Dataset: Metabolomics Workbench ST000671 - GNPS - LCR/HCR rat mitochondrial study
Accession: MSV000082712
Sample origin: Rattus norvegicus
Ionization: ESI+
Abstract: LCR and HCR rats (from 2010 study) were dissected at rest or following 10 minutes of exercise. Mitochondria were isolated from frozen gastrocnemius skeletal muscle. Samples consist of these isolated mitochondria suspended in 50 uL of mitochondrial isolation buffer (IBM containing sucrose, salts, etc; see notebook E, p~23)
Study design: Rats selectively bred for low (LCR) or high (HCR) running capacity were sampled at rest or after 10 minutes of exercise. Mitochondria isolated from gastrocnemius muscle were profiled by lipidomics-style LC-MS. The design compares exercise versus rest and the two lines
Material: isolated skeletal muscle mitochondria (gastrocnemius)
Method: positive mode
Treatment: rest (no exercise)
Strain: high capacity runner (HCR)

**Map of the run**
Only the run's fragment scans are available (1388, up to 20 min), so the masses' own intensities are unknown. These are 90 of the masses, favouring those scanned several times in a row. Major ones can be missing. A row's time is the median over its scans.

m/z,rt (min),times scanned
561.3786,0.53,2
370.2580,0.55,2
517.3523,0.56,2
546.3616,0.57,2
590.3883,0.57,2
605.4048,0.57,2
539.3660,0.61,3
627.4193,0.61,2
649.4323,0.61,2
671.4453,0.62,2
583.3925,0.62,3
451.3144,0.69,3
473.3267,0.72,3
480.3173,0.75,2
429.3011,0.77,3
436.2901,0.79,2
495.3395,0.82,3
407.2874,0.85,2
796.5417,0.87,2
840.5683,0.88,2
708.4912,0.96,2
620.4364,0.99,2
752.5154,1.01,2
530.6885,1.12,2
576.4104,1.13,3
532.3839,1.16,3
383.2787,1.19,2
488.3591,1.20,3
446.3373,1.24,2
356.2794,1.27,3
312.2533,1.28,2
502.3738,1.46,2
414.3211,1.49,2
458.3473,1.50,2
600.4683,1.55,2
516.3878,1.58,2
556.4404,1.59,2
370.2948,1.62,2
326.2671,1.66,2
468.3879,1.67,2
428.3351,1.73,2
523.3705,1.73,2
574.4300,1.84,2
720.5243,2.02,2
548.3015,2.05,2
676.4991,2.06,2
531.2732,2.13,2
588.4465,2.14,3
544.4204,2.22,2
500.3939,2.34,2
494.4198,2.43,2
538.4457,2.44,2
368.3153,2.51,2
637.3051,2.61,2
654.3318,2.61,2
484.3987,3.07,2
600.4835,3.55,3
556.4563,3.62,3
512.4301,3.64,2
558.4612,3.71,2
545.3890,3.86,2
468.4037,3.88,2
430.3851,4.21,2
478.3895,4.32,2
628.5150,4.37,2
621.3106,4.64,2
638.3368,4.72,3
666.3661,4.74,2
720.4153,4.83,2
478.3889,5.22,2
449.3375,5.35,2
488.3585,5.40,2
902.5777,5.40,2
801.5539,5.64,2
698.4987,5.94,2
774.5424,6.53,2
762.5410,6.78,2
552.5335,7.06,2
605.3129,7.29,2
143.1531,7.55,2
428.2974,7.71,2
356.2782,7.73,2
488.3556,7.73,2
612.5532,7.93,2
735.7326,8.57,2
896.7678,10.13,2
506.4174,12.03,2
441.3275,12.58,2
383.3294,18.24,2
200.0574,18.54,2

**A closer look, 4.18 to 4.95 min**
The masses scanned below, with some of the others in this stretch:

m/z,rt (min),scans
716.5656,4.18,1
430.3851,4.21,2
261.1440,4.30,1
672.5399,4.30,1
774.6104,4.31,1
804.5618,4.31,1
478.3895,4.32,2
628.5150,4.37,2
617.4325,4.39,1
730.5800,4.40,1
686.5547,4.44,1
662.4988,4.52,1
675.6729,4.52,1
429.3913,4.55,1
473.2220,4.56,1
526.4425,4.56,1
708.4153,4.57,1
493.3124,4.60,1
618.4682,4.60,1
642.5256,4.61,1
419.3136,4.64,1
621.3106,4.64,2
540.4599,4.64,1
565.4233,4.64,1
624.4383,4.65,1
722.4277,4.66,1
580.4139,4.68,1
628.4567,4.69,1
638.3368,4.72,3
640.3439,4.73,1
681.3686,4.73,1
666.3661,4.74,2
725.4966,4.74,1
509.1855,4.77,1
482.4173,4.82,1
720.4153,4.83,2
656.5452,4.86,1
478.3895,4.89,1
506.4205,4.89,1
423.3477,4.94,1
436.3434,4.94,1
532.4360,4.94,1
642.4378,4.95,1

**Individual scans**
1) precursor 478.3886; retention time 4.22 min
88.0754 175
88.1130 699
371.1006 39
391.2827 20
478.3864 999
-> Best ion formula, uncertain: C29H52NO4+. Class: Steroids and steroid derivatives.
Peak assignments: 88.0754 C4H10NO+ | 88.1130 C5H14N+ | 478.3864 C29H52NO4+ (precursor)

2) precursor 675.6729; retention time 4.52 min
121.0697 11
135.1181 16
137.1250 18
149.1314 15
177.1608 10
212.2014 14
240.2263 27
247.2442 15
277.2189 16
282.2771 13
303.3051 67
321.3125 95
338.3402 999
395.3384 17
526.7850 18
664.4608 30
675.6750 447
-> Composition C44H87N2O2+; not identified further.
Peak assignments: 303.3051 C22H39+ | 321.3125 C22H41O+ | 338.3402 C22H44NO+ | 675.6750 C44H87N2O2+ (precursor)

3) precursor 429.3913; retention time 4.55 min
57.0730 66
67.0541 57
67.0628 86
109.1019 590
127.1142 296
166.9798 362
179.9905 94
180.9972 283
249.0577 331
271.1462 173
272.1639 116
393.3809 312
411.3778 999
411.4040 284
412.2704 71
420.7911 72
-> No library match. No confident formula. Small ions: 109.1019 C8H13+, 67.0541 C5H7+.

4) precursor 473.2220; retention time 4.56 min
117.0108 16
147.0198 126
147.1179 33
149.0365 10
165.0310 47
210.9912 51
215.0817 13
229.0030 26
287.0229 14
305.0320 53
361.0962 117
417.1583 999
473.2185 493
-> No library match. Tentative formulas, best first: C23H39O6P2+, score 0.12. Losses from the precursor: C4H8 to 417.1583.

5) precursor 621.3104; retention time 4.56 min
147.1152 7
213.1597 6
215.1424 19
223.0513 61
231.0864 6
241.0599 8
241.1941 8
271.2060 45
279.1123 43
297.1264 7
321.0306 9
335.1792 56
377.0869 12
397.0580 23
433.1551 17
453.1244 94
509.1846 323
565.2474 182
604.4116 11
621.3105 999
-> C33H51O7P2+; most likely C33H50O7P2 as [M+H]+. No structure assigned. Class: Benzene and substituted derivatives.
Peak assignments: 215.1424 C15H19O+ | 223.0513 C11H12O3P+ | 271.2060 C19H27O+ | 397.0580 C17H19O7P2+ | 433.1551 C19H31O7P2+ | 453.1244 C21H27O7P2+ | 509.1846 C25H35O7P2+ | 565.2474 C29H43O7P2+ (C4H8 lost) | 621.3105 C33H51O7P2+ (precursor)

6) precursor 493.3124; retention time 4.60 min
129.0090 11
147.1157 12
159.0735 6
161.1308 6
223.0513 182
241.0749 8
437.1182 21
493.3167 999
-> Best ion formula, uncertain: C26H46NaO7+. This ion alone may not settle the call.

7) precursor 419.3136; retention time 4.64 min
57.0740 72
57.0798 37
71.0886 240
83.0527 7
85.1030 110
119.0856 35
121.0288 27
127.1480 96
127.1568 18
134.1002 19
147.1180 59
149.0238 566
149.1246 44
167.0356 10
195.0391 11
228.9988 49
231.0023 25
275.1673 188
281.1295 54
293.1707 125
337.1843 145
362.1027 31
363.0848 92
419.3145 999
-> Composition C26H43O4+; not identified further. A better scan would help confirm this.

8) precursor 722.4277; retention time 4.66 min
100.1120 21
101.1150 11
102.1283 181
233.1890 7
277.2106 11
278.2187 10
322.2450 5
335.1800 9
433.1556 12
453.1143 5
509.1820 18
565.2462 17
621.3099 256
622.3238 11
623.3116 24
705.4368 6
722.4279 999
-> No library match. No confident formula. Small ions: 102.1283 C6H16N+, 100.1120 C6H14N+.

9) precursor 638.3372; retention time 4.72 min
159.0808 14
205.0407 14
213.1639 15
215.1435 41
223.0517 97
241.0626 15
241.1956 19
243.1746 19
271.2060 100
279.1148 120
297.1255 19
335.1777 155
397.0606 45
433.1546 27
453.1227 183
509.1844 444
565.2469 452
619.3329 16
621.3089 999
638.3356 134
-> Elutes with scan 5, and together they fit one molecule, C33H50O7P2, as [M+H]+ there and [M+NH4]+ here. That would make the ion C33H54NO7P2+.
Candidates for C33H50O7P2 [M+NH4]+, with the chance of each: 0.39 CC(C)(C)c1ccc(OP2OCC3(CO2)COP(=O)(Oc2ccc(C(C)(C)C)cc2C(C)(C)C)OC3)c(C(C)(C)C)c1 | 0.61 none of these
Peak assignments: 215.1435 C15H19O+ | 223.0517 C11H12O3P+ | 271.2060 C19H27O+ | 397.0606 C17H19O7P2+ | 453.1227 C21H27O7P2+ | 509.1844 C25H35O7P2+ | 565.2469 C29H43O7P2+ (C4H11N lost) | 621.3089 C33H51O7P2+ (NH3 lost) | 638.3356 C33H54NO7P2+ (precursor)

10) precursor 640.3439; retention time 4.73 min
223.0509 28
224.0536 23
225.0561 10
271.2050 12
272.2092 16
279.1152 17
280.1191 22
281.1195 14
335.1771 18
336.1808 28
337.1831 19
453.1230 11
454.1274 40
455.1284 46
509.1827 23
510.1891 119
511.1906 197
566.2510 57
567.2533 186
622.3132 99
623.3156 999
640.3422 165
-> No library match. No confident formula. Losses from the precursor: NH3 to 623.3156.

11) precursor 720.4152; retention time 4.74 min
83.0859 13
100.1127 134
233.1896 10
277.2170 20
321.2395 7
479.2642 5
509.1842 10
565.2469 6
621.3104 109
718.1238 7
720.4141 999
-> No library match. Tentative formulas, best first: C35H62NO14+, score 0.33. Small ions: 100.1127 C6H14N+, 83.0859 C6H11+.

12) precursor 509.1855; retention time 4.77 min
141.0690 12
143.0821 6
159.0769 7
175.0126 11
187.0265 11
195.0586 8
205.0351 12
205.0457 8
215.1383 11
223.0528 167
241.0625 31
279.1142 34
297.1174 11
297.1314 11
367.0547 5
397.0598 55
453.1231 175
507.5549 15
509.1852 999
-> Likely metal adduct ion.

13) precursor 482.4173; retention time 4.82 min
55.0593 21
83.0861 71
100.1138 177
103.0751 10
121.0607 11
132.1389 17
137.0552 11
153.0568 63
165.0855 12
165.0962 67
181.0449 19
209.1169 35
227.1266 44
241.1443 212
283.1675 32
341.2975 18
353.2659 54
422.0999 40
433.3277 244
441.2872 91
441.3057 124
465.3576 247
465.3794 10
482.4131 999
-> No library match. No confident formula. Small ions: 132.1389 C7H18NO+, 83.0861 C6H11+.

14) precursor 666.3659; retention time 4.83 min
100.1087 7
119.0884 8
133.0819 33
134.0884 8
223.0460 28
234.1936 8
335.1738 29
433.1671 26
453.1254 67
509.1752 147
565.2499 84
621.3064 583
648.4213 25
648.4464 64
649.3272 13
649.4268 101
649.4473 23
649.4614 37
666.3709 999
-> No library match. Tentative formulas, best first: C31H56NO14+, score 0.09. Losses from the precursor: C2H7N to 621.3064.

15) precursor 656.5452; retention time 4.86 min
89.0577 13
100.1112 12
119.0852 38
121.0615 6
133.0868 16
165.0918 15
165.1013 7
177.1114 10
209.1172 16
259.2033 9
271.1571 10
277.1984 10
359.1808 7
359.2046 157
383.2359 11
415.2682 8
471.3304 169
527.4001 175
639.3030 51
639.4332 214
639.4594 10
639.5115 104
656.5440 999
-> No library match. No confident formula. Small ions: 119.0852 C9H11+, 100.1112 C6H14N+.

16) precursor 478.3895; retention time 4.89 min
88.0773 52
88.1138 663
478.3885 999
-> Best ion formula, uncertain: C29H52NO4+. A better scan would help confirm this.

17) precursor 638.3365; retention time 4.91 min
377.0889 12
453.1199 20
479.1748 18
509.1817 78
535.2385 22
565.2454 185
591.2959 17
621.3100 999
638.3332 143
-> This mass peaks at the same time as that of scan 5, and together they fit one molecule, C33H50O7P2, as [M+H]+ there and [M+NH4]+ here. That would make the ion C33H54NO7P2+.
Candidates for C33H50O7P2 [M+NH4]+, with the chance of each: 0.39 CC(C)(C)c1ccc(OP2OCC3(CO2)COP(=O)(Oc2ccc(C(C)(C)C)cc2C(C)(C)C)OC3)c(C(C)(C)C)c1 | 0.61 none of these
Peak assignments: 509.1817 C25H35O7P2+ | 565.2454 C29H43O7P2+ (C4H11N lost) | 621.3100 C33H51O7P2+ (NH3 lost) | 638.3332 C33H54NO7P2+ (precursor)

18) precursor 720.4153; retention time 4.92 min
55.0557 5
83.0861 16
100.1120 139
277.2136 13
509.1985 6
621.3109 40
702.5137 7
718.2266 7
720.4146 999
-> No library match. Tentative formulas, best first: C35H62NO14+, score 0.33. Small ions: 100.1120 C6H14N+, 83.0861 C6H11+.

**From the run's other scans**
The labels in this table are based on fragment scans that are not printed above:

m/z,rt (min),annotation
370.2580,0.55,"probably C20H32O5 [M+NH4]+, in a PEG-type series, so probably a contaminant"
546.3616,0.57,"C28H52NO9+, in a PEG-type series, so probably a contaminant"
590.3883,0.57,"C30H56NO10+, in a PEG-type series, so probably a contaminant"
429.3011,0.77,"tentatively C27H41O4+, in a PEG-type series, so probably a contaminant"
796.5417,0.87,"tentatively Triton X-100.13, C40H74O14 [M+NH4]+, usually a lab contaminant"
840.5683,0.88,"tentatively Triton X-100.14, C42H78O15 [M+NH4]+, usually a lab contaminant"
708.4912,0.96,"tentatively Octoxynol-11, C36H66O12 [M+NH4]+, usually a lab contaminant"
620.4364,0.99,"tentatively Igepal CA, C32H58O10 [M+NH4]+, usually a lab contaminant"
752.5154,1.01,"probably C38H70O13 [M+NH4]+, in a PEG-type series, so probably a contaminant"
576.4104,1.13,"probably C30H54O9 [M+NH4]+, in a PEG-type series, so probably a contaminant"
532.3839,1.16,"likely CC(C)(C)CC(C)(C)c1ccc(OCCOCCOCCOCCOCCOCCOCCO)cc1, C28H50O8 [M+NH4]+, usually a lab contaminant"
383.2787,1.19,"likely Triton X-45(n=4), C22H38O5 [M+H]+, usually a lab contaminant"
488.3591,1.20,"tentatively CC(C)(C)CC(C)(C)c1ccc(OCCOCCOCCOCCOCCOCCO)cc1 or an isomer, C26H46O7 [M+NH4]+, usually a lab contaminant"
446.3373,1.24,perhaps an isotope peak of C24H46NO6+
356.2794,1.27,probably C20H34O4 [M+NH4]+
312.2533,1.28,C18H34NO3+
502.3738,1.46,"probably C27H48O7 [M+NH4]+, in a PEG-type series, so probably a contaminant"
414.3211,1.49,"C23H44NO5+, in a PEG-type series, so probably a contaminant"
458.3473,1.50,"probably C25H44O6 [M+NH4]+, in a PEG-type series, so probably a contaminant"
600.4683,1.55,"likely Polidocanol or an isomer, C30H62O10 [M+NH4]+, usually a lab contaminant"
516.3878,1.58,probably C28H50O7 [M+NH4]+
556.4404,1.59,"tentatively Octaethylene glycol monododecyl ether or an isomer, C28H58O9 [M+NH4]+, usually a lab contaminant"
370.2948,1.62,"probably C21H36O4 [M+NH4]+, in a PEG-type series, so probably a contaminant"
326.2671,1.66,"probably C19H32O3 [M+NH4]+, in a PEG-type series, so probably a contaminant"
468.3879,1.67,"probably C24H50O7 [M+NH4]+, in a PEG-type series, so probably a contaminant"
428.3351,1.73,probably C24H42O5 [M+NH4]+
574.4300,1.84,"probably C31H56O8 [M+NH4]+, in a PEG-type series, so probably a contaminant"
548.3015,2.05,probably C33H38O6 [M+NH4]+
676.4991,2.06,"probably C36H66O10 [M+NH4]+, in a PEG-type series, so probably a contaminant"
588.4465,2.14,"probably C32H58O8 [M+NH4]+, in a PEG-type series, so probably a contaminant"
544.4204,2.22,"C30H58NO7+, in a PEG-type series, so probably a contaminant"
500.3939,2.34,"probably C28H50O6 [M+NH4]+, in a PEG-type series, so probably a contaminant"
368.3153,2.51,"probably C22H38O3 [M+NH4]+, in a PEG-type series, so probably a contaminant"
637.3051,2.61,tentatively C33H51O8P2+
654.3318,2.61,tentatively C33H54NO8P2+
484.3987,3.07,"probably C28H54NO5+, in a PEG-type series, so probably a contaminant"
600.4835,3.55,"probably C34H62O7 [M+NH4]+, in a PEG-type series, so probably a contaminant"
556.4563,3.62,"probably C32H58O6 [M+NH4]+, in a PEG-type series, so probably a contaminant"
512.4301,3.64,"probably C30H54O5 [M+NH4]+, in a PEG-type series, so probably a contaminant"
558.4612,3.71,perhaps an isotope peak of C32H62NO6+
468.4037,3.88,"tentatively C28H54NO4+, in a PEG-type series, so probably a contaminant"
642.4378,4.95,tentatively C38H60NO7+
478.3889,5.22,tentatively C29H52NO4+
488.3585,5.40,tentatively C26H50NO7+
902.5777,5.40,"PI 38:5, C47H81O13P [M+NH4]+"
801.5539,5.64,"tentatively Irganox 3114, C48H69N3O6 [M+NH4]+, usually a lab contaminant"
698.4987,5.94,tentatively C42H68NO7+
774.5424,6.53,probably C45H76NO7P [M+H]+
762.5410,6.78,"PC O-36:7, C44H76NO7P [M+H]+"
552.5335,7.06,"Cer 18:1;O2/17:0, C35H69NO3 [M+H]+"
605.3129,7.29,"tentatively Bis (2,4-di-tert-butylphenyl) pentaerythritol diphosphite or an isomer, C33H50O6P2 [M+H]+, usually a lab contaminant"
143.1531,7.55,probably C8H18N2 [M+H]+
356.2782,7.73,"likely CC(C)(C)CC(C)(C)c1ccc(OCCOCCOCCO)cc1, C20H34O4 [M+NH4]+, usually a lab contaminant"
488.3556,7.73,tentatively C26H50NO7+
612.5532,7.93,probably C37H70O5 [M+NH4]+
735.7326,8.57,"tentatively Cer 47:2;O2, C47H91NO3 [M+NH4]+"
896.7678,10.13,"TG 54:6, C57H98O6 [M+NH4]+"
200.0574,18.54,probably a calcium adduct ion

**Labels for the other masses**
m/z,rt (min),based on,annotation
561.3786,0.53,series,"probably an ethoxylated polymer, in a series 44.026 Da apart in neutral mass"
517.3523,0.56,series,"probably an ethoxylated polymer, in a series 44.026 Da apart in neutral mass"
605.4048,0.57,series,"probably an ethoxylated polymer, in a series 44.026 Da apart in neutral mass"
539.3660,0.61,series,"probably an ethoxylated polymer, in a series 44.026 Da apart in neutral mass"
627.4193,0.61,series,"probably an ethoxylated polymer, in a series 44.026 Da apart in neutral mass"
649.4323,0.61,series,"probably an ethoxylated polymer, in a series 44.026 Da apart in neutral mass"
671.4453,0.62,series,"probably an ethoxylated polymer, in a series 44.026 Da apart in neutral mass"
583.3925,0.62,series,"probably an ethoxylated polymer, in a series 44.026 Da apart in neutral mass"
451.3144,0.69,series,"probably an ethoxylated polymer, in a series 44.026 Da apart in neutral mass"
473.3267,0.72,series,"probably an ethoxylated polymer, in a series 44.026 Da apart in neutral mass"
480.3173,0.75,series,"probably an ethoxylated polymer, in a series 44.026 Da apart in neutral mass"
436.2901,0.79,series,"probably an ethoxylated polymer, in a series 44.026 Da apart in neutral mass"
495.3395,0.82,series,"probably an ethoxylated polymer, in a series 44.026 Da apart in neutral mass"
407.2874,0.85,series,"probably an ethoxylated polymer, in a series 44.026 Da apart in neutral mass"
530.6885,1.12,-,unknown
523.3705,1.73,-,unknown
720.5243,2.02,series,"probably an ethoxylated polymer, in a series 44.026 Da apart in neutral mass"
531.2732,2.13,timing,probably [M+H]+ of the molecule that gives 548.3015 (C33H38O6)
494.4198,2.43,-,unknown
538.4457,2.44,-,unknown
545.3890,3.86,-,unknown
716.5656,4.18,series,"probably an ethoxylated polymer, in a series 44.026 Da apart in neutral mass"
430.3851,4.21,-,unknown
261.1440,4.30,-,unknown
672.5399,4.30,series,"probably an ethoxylated polymer, in a series 44.026 Da apart in neutral mass"
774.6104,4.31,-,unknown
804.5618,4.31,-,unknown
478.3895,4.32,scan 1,tentatively C29H52NO4+
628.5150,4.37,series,"probably an ethoxylated polymer, in a series 44.026 Da apart in neutral mass"
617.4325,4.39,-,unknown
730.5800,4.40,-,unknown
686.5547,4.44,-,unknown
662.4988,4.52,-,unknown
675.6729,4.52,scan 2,C44H87N2O2+
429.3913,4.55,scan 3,unknown
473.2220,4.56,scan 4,unknown
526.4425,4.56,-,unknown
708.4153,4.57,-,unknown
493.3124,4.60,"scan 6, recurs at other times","tentatively C26H46NaO7+ (perhaps background, or a peak's tail)"
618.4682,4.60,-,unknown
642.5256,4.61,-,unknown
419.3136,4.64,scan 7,probably C26H43O4+
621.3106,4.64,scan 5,probably C33H50O7P2 [M+H]+
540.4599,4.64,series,"probably an ethoxylated polymer, in a series 44.026 Da apart in neutral mass"
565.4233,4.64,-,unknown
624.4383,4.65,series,"probably an ethoxylated polymer, in a series 44.026 Da apart in neutral mass"
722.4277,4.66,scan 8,unknown
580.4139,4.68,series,"probably an ethoxylated polymer, in a series 44.026 Da apart in neutral mass"
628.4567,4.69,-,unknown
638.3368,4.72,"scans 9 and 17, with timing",probably [M+NH4]+ of the molecule that gives 621.3106 (C33H50O7P2)
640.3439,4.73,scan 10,unknown
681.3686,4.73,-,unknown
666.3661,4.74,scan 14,unknown
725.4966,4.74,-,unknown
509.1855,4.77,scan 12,probably a metal adduct ion
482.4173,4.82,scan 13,unknown
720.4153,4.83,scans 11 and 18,unknown
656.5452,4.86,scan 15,unknown
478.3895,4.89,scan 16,tentatively C29H52NO4+
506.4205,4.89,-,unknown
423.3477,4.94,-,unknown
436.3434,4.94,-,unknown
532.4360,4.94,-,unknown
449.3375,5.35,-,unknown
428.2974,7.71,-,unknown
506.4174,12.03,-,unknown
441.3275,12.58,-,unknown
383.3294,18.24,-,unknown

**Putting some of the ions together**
- At 2.05 min, 2 masses probably come from one molecule, C33H38O6: 548.3015 [M+NH4]+ and 531.2732 [M+H]+.
- At 4.64 min, 2 masses probably come from one molecule, C33H50O7P2: 621.3106 [M+H]+ and 638.3368 [M+NH4]+.